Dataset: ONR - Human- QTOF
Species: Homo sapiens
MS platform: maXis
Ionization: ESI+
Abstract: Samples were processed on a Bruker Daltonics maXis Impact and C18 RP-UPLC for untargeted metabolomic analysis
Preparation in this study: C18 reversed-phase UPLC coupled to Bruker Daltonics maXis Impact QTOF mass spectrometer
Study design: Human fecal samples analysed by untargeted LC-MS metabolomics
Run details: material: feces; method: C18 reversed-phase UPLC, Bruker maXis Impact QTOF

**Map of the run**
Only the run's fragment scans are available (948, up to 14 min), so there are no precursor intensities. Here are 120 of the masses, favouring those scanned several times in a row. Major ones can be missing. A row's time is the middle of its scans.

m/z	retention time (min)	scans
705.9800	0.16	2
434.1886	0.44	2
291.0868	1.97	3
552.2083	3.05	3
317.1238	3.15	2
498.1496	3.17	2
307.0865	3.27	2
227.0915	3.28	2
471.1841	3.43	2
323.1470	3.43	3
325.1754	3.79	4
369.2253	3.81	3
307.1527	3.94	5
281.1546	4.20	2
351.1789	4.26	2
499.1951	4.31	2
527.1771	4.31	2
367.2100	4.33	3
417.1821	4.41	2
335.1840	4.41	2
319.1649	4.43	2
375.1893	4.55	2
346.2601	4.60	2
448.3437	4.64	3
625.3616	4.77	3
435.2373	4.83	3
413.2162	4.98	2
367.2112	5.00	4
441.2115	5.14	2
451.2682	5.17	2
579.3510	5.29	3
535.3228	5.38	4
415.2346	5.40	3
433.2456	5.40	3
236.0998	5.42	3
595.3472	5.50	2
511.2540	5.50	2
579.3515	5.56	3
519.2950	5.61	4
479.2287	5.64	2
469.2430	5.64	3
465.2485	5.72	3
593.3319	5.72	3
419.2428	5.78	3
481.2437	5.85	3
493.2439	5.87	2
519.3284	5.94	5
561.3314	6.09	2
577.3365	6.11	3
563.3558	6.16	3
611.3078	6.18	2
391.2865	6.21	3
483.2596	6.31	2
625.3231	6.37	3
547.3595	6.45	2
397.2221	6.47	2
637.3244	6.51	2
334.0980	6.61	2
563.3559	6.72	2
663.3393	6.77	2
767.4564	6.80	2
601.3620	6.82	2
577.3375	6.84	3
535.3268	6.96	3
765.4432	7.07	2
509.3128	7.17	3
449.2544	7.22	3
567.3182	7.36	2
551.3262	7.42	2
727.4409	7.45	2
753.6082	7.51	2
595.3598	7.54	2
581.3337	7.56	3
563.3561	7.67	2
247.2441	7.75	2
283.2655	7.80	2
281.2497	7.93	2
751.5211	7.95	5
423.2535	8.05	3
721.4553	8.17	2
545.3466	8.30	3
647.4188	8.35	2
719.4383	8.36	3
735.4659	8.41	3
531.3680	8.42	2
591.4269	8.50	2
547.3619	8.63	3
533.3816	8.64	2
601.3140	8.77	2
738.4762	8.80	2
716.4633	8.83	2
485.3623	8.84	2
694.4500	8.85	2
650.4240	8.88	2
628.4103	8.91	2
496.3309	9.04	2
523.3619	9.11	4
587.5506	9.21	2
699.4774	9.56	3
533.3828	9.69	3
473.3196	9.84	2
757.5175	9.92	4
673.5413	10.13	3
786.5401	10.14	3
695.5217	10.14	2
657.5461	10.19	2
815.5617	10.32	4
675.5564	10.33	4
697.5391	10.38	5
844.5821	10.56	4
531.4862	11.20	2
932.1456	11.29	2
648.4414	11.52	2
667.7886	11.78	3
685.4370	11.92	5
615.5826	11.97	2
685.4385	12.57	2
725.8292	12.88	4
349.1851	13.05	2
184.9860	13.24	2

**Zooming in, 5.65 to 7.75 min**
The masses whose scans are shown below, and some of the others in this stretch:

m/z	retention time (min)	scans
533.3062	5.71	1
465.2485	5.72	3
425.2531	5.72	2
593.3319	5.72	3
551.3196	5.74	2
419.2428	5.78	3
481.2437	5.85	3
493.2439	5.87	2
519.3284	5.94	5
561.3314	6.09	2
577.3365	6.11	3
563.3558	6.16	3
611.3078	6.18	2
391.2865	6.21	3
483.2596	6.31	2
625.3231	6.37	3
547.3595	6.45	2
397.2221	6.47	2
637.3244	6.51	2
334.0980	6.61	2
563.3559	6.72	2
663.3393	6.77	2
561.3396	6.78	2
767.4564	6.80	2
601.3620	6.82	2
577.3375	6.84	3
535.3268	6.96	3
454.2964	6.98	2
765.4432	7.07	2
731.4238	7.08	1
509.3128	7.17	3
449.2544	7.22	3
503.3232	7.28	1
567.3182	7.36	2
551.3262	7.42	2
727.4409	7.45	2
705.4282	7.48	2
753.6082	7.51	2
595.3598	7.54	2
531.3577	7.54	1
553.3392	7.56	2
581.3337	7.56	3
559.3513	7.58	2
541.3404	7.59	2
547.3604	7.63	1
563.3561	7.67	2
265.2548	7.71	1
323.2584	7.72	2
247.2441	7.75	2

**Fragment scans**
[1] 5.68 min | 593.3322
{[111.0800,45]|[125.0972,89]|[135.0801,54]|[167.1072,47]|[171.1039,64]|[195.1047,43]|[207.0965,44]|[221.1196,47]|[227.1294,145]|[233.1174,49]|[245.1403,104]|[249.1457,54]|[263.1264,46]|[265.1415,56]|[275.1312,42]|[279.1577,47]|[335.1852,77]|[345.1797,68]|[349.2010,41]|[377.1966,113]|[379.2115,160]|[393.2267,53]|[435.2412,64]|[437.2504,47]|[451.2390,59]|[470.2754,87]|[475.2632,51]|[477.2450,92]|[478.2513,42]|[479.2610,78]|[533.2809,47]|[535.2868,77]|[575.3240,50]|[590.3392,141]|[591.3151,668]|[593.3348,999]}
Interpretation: Ion formula probably C30H50NaO10+. A better scan would help confirm this. Estimated probability 0.71.
Fragment ions: m/z 125.0972 C8H13O+; m/z 171.1039 C9H15O3+; m/z 195.1047 C11H15O3+; m/z 221.1196 C13H17O3+; m/z 249.1457 C13H22NaO3+; m/z 265.1415 C13H22NaO4+; m/z 275.1312 C16H19O4+; m/z 345.1797 C13H29O10+; m/z 437.2504 C22H38NaO7+; m/z 451.2390 C24H35O8+; m/z 477.2450 C24H38NaO8+; m/z 479.2610 C24H40NaO8+; m/z 533.2809 C27H42NaO9+ (loss of C3H8O); m/z 535.2868 C27H44NaO9+ (loss of C3H6O); m/z 575.3240 C30H48NaO9+ (loss of H2O); m/z 593.3348 C30H50NaO10+ precursor

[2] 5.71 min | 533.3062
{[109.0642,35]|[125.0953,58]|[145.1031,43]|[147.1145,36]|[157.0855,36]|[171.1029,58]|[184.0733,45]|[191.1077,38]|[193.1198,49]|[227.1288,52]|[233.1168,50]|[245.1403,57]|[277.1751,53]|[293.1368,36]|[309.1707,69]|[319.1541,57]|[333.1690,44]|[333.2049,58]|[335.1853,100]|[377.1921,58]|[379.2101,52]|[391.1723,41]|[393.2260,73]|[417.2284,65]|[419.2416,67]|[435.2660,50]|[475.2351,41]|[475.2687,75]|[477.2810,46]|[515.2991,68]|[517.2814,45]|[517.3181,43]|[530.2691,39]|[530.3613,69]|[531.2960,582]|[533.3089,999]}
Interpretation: Losses from the precursor: H2O to 515.2991. Ranked ion formulas (unconfirmed): C30H46O6P+ 0.55; C29H45N2O5S+ 0.24; C25H45N2O10+ 0.09. Top candidate: [M+H]+ of C30H45O6P. Under C30H46O6P+: peaks explained: 515.2991 C30H44O5P+, 477.2810 C27H42O5P+, 475.2687 C27H40O5P+, 435.2660 C25H40O4P+, 391.1723 C21H28O5P+, 377.1921 C21H30O4P+, 233.1168 C14H17O3+, 191.1077 C12H15O2+, 171.1029 C9H15O3+, 157.0855 C8H13O3+, 145.1031 C11H13+, 125.0953 C8H13O+, 109.0642 C7H9O+. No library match.

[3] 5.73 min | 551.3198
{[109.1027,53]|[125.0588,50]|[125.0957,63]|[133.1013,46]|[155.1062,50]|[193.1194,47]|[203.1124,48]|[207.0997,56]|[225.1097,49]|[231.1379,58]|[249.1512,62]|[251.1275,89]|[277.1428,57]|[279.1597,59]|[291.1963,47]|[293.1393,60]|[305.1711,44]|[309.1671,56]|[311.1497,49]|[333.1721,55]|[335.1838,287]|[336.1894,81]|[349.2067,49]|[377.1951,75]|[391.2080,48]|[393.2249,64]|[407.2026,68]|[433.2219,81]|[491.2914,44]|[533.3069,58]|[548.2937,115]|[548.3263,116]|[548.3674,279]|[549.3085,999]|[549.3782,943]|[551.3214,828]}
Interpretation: Ion formula probably C28H48NaO9+.

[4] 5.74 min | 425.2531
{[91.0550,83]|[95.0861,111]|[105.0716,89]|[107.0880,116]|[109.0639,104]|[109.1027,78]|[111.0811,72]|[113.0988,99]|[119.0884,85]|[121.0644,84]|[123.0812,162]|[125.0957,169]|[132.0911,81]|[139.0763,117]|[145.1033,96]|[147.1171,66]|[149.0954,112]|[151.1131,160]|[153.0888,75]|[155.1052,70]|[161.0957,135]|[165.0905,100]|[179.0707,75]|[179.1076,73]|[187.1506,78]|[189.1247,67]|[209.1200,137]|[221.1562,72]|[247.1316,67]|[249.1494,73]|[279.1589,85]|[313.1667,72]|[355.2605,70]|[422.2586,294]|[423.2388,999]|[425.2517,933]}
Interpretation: Ion formula probably C21H38NaO7+. Another ion of the same compound would help confirm this. Estimated probability 0.58.
Fragment ions: m/z 91.0550 C7H7+; m/z 95.0861 C7H11+; m/z 105.0716 C8H9+; m/z 107.0880 C8H11+; m/z 109.1027 C8H13+; m/z 111.0811 C7H11O+; m/z 123.0812 C8H11O+; m/z 139.0763 C8H11O2+; m/z 145.1033 C11H13+; m/z 151.1131 C10H15O+; m/z 153.0888 C7H14NaO2+; m/z 155.1052 C7H16NaO2+; m/z 179.1076 C11H15O2+; m/z 187.1506 C14H19+; m/z 189.1247 C11H18NaO+; m/z 209.1200 C12H17O3+; m/z 221.1562 C14H21O2+; m/z 247.1316 C13H20NaO3+; m/z 249.1494 C13H22NaO3+; m/z 279.1589 C14H24NaO4+; m/z 425.2517 C21H38NaO7+ precursor

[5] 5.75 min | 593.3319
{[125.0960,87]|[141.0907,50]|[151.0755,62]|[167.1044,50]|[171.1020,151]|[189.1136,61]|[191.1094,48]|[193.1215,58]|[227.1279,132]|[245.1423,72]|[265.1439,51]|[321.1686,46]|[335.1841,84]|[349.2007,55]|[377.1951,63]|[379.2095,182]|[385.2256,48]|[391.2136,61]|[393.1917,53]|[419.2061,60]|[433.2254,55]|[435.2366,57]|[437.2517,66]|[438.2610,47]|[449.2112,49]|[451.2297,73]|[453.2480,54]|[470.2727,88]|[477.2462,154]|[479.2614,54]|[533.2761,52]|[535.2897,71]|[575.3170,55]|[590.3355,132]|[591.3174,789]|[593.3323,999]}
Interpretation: Ranked ion formulas (unconfirmed): C30H50NaO10+ 0.12; C32H49O10+ 0.11. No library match.

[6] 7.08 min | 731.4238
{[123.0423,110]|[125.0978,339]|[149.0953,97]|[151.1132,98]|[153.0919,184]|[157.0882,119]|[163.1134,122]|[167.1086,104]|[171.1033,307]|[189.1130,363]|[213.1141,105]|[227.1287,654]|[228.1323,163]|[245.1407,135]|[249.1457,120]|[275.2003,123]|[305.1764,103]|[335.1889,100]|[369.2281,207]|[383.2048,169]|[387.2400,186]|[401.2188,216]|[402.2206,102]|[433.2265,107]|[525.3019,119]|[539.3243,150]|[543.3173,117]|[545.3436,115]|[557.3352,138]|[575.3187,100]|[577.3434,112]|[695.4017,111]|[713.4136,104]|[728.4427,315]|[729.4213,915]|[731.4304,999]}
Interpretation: Losses from the precursor: H2O to 713.4136, 2 H2O to 695.4017. No formula scored well. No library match.

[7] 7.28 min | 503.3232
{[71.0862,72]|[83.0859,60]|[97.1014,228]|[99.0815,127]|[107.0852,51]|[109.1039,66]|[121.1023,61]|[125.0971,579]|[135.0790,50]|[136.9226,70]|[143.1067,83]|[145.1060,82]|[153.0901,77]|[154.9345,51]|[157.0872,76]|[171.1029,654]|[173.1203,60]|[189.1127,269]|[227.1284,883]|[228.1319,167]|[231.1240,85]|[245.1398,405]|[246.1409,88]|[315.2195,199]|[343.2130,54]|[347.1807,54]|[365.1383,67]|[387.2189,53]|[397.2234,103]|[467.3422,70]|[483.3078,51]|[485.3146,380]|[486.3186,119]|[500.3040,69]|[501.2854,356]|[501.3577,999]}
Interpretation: Losses from the precursor: H2O to 485.3146. Small ions: 121.1023 C9H13+, 97.1014 C7H13+, 83.0859 C6H11+, 71.0862 C5H11+. No formula scored well. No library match.

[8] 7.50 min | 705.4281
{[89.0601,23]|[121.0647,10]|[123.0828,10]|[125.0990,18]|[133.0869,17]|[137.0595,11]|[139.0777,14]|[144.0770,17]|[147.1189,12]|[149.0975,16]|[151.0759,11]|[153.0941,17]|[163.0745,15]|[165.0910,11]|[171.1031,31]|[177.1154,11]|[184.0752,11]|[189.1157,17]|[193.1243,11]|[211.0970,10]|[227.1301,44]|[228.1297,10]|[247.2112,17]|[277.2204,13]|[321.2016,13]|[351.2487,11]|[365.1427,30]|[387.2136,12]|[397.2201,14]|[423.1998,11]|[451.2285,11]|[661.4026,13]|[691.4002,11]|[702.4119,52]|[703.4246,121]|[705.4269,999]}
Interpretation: Small ions: 123.0828 C8H11O+, 89.0601 C4H9O2+. No formula scored well. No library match.

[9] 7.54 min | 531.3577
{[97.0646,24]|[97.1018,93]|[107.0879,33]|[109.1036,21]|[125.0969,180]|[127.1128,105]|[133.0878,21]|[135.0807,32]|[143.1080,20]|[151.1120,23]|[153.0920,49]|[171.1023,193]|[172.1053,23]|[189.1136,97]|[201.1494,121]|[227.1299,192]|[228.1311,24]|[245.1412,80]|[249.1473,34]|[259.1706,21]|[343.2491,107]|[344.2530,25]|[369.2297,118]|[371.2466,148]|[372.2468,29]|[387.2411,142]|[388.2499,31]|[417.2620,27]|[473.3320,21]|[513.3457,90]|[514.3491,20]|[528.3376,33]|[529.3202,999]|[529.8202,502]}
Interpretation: Ion formula probably C28H51O9+.

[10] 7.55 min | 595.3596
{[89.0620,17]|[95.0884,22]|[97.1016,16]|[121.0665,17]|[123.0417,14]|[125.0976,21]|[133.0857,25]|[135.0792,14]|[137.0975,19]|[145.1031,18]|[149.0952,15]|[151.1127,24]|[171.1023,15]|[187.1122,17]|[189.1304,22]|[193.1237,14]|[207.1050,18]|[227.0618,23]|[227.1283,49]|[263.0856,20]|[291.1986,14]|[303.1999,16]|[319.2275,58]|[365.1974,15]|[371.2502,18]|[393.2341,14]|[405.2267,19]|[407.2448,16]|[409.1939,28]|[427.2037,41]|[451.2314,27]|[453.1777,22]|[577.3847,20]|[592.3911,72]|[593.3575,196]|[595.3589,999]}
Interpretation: Small ions: 97.1016 C7H13+, 89.0620 C4H9O2+. No formula scored well. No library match.

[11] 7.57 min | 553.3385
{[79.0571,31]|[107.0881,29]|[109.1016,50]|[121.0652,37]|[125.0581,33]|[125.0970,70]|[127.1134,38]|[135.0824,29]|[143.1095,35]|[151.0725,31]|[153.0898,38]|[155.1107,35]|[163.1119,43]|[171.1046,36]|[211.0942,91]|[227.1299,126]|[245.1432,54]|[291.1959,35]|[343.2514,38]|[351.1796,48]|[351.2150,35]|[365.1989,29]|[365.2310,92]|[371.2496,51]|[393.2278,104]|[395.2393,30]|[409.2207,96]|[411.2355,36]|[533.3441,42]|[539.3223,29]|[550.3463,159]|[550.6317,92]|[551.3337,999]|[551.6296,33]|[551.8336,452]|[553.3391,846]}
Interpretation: Ion formula probably C28H50NaO9+. Some main peaks are unassigned, so the spectrum may be mixed.

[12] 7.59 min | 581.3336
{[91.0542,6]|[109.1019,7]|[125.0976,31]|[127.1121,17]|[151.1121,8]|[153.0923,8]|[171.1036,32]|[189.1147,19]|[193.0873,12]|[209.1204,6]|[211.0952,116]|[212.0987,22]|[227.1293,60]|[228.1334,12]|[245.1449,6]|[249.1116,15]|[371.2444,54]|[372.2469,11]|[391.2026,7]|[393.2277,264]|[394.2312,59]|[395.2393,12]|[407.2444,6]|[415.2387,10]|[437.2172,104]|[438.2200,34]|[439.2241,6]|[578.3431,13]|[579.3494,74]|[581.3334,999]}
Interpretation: Ion formula probably C29H50NaO10+.
Fragment ions: m/z 125.0976 C8H13O+; m/z 127.1121 C8H15O+; m/z 171.1036 C9H15O3+; m/z 189.1147 C9H17O4+; m/z 193.0873 C11H13O3+; m/z 211.0952 C9H16NaO4+; m/z 395.2393 C20H36NaO6+; m/z 437.2172 C21H34NaO8+; m/z 581.3334 C29H50NaO10+ precursor

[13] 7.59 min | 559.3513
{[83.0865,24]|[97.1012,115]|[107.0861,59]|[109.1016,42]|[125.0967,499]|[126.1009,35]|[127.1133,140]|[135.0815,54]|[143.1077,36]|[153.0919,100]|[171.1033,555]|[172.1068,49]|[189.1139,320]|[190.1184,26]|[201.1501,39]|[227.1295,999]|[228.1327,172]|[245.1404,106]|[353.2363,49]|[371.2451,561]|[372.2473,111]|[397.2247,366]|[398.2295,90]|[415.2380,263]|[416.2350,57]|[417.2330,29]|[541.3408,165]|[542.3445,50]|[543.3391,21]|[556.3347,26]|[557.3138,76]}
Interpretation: Ion formula probably C29H51O10+.
Fragment ions: m/z 97.1012 C7H13+; m/z 107.0861 C8H11+; m/z 109.1016 C8H13+; m/z 125.0967 C8H13O+; m/z 127.1133 C8H15O+; m/z 135.0815 C9H11O+; m/z 153.0919 C9H13O2+; m/z 171.1033 C9H15O3+; m/z 189.1139 C9H17O4+; m/z 227.1295 C12H19O4+; m/z 245.1404 C12H21O5+; m/z 353.2363 C20H33O5+; m/z 371.2451 C20H35O6+; m/z 397.2247 C21H33O7+; m/z 415.2380 C21H35O8+; m/z 541.3408 C29H49O9+ (loss of H2O)

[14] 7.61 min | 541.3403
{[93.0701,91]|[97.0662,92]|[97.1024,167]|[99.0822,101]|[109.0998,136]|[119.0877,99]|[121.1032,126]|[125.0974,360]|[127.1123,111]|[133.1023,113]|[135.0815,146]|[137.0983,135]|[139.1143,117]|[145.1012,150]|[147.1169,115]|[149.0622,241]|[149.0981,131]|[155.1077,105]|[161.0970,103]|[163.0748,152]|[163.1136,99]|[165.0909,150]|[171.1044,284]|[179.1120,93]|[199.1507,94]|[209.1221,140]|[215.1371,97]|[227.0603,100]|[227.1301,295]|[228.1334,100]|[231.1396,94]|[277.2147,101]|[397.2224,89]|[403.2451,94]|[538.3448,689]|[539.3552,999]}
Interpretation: The ion is C29H49O9+. Another ion of the same compound would help confirm this. Estimated probability 0.93.
Fragment ions: m/z 93.0701 C7H9+; m/z 97.0662 C6H9O+; m/z 97.1024 C7H13+; m/z 99.0822 C6H11O+; m/z 119.0877 C9H11+; m/z 121.1032 C9H13+; m/z 125.0974 C8H13O+; m/z 127.1123 C8H15O+; m/z 133.1023 C10H13+; m/z 135.0815 C9H11O+; m/z 137.0983 C9H13O+; m/z 139.1143 C9H15O+; m/z 145.1012 C11H13+; m/z 147.1169 C11H15+; m/z 149.0622 C9H9O2+; m/z 149.0981 C10H13O+; m/z 155.1077 C9H15O2+; m/z 161.0970 C11H13O+; m/z 163.0748 C10H11O2+; m/z 163.1136 C11H15O+; m/z 165.0909 C10H13O2+; m/z 171.1044 C9H15O3+; m/z 199.1507 C15H19+; m/z 227.1301 C12H19O4+; m/z 231.1396 C15H19O2+; m/z 397.2224 C21H33O7+

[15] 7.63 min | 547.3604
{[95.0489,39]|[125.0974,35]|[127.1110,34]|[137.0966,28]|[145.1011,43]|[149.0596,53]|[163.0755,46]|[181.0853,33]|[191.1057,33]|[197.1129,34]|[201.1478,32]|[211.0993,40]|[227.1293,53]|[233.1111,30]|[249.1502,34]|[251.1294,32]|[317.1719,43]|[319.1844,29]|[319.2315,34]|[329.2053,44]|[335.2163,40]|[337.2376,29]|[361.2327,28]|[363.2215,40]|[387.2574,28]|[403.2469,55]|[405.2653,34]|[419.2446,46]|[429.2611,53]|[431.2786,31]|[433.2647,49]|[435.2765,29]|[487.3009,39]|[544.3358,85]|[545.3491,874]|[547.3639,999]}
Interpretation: Ion formula probably C26H54NNaO7P+. What was isolated is the M+1 isotope of that ion.

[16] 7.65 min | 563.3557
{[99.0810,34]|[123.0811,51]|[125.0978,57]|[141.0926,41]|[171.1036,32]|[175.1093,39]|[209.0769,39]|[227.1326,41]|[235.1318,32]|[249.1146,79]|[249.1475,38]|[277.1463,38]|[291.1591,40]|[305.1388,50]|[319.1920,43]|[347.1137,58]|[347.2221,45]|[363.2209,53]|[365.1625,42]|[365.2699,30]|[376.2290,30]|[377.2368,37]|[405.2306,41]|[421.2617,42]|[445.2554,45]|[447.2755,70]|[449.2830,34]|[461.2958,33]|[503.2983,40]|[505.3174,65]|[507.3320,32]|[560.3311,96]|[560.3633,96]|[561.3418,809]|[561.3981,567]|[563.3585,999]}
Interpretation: Ion formula probably C30H52NaO8+.

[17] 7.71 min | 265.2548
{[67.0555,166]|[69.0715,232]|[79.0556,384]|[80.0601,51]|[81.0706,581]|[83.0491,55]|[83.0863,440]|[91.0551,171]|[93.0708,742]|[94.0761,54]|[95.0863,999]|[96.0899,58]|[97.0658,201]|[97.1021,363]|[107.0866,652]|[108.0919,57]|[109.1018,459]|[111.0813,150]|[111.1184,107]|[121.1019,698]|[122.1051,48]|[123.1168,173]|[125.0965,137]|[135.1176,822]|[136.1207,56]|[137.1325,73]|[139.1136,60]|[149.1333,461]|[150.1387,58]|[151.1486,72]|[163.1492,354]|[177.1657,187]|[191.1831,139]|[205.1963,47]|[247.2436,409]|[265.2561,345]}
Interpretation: The ion is C18H33O+. Estimated probability 0.95. Class: Fatty Acyls. A better scan would help confirm this.
Fragment ions: m/z 67.0555 C5H7+; m/z 69.0715 C5H9+; m/z 79.0556 C6H7+; m/z 81.0706 C6H9+; m/z 83.0491 C5H7O+; m/z 83.0863 C6H11+; m/z 91.0551 C7H7+; m/z 93.0708 C7H9+; m/z 95.0863 C7H11+; m/z 97.0658 C6H9O+; m/z 97.1021 C7H13+; m/z 107.0866 C8H11+; m/z 109.1018 C8H13+; m/z 111.0813 C7H11O+; m/z 111.1184 C8H15+; m/z 121.1019 C9H13+; m/z 123.1168 C9H15+; m/z 125.0965 C8H13O+; m/z 135.1176 C10H15+; m/z 137.1325 C10H17+; m/z 139.1136 C9H15O+; m/z 149.1333 C11H17+; m/z 151.1486 C11H19+; m/z 163.1492 C12H19+; m/z 177.1657 C13H21+ (loss of C5H12O); m/z 205.1963 C15H25+ (loss of C3H8O); m/z 247.2436 C18H31+ (loss of H2O); m/z 265.2561 C18H33O+ precursor

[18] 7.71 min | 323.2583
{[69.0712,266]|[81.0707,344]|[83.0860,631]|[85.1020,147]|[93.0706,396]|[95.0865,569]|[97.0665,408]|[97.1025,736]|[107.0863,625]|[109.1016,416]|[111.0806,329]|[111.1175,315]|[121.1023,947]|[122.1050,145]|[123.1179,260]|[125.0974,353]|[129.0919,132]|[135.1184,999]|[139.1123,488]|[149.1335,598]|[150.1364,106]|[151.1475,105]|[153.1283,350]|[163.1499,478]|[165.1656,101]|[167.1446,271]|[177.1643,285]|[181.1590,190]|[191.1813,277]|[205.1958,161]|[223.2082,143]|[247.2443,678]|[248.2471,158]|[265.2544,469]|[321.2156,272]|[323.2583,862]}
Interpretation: Ion formula probably C18H36NaO3+. Estimated probability 0.75.
Fragment ions: m/z 69.0712 C5H9+; m/z 81.0707 C6H9+; m/z 83.0860 C6H11+; m/z 85.1020 C6H13+; m/z 93.0706 C7H9+; m/z 95.0865 C7H11+; m/z 97.0665 C6H9O+; m/z 97.1025 C7H13+; m/z 107.0863 C8H11+; m/z 109.1016 C8H13+; m/z 111.1175 C8H15+; m/z 121.1023 C9H13+; m/z 123.1179 C9H15+; m/z 125.0974 C8H13O+; m/z 129.0919 C7H13O2+; m/z 135.1184 C10H15+; m/z 139.1123 C9H15O+; m/z 149.1335 C11H17+; m/z 153.1283 C10H17O+; m/z 163.1499 C12H19+; m/z 165.1656 C12H21+; m/z 167.1446 C11H19O+; m/z 223.2082 C15H27O+; m/z 247.2443 C18H31+; m/z 323.2583 C18H36NaO3+ precursor

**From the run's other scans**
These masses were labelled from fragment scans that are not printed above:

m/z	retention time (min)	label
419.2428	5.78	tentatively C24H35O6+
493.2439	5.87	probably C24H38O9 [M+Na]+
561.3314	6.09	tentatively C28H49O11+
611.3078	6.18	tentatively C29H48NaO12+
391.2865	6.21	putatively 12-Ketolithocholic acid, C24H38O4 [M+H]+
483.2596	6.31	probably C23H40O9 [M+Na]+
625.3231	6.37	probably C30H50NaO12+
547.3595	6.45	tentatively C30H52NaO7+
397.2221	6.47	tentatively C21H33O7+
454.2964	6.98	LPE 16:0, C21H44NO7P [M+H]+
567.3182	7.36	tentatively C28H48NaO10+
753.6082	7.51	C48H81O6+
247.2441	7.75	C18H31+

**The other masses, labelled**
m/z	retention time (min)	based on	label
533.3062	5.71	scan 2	unassigned
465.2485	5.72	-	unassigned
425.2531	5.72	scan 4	tentatively C21H38NaO7+
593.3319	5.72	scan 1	tentatively C30H50NaO10+
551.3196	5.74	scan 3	tentatively C28H48NaO9+
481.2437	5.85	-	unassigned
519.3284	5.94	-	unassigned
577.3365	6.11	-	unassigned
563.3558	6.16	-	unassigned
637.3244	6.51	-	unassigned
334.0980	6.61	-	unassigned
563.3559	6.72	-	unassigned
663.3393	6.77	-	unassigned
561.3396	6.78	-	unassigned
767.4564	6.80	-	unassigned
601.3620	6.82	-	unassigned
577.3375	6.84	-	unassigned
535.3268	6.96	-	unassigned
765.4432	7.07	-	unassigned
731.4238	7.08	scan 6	unassigned
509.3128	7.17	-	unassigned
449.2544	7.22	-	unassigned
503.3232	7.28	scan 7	unassigned
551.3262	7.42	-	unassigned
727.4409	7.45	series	probably a PEG-type polymer or detergent, one of a series 44.026 Da apart in neutral mass
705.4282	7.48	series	probably a PEG-type polymer or detergent, one of a series 44.026 Da apart in neutral mass
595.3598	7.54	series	probably a PEG-type polymer or detergent, one of a series 44.026 Da apart in neutral mass
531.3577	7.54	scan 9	tentatively C28H51O9+
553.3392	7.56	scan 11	tentatively C28H50NaO9+ (the spectrum may be mixed)
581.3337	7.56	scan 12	tentatively C29H50NaO10+
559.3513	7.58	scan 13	tentatively C29H51O10+
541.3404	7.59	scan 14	probably C29H49O9+
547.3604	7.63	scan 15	perhaps an isotope peak of C26H54NNaO7P+
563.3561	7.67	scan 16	tentatively C30H52NaO8+
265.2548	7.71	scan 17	probably C18H33O+
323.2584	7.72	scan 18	tentatively C18H36NaO3+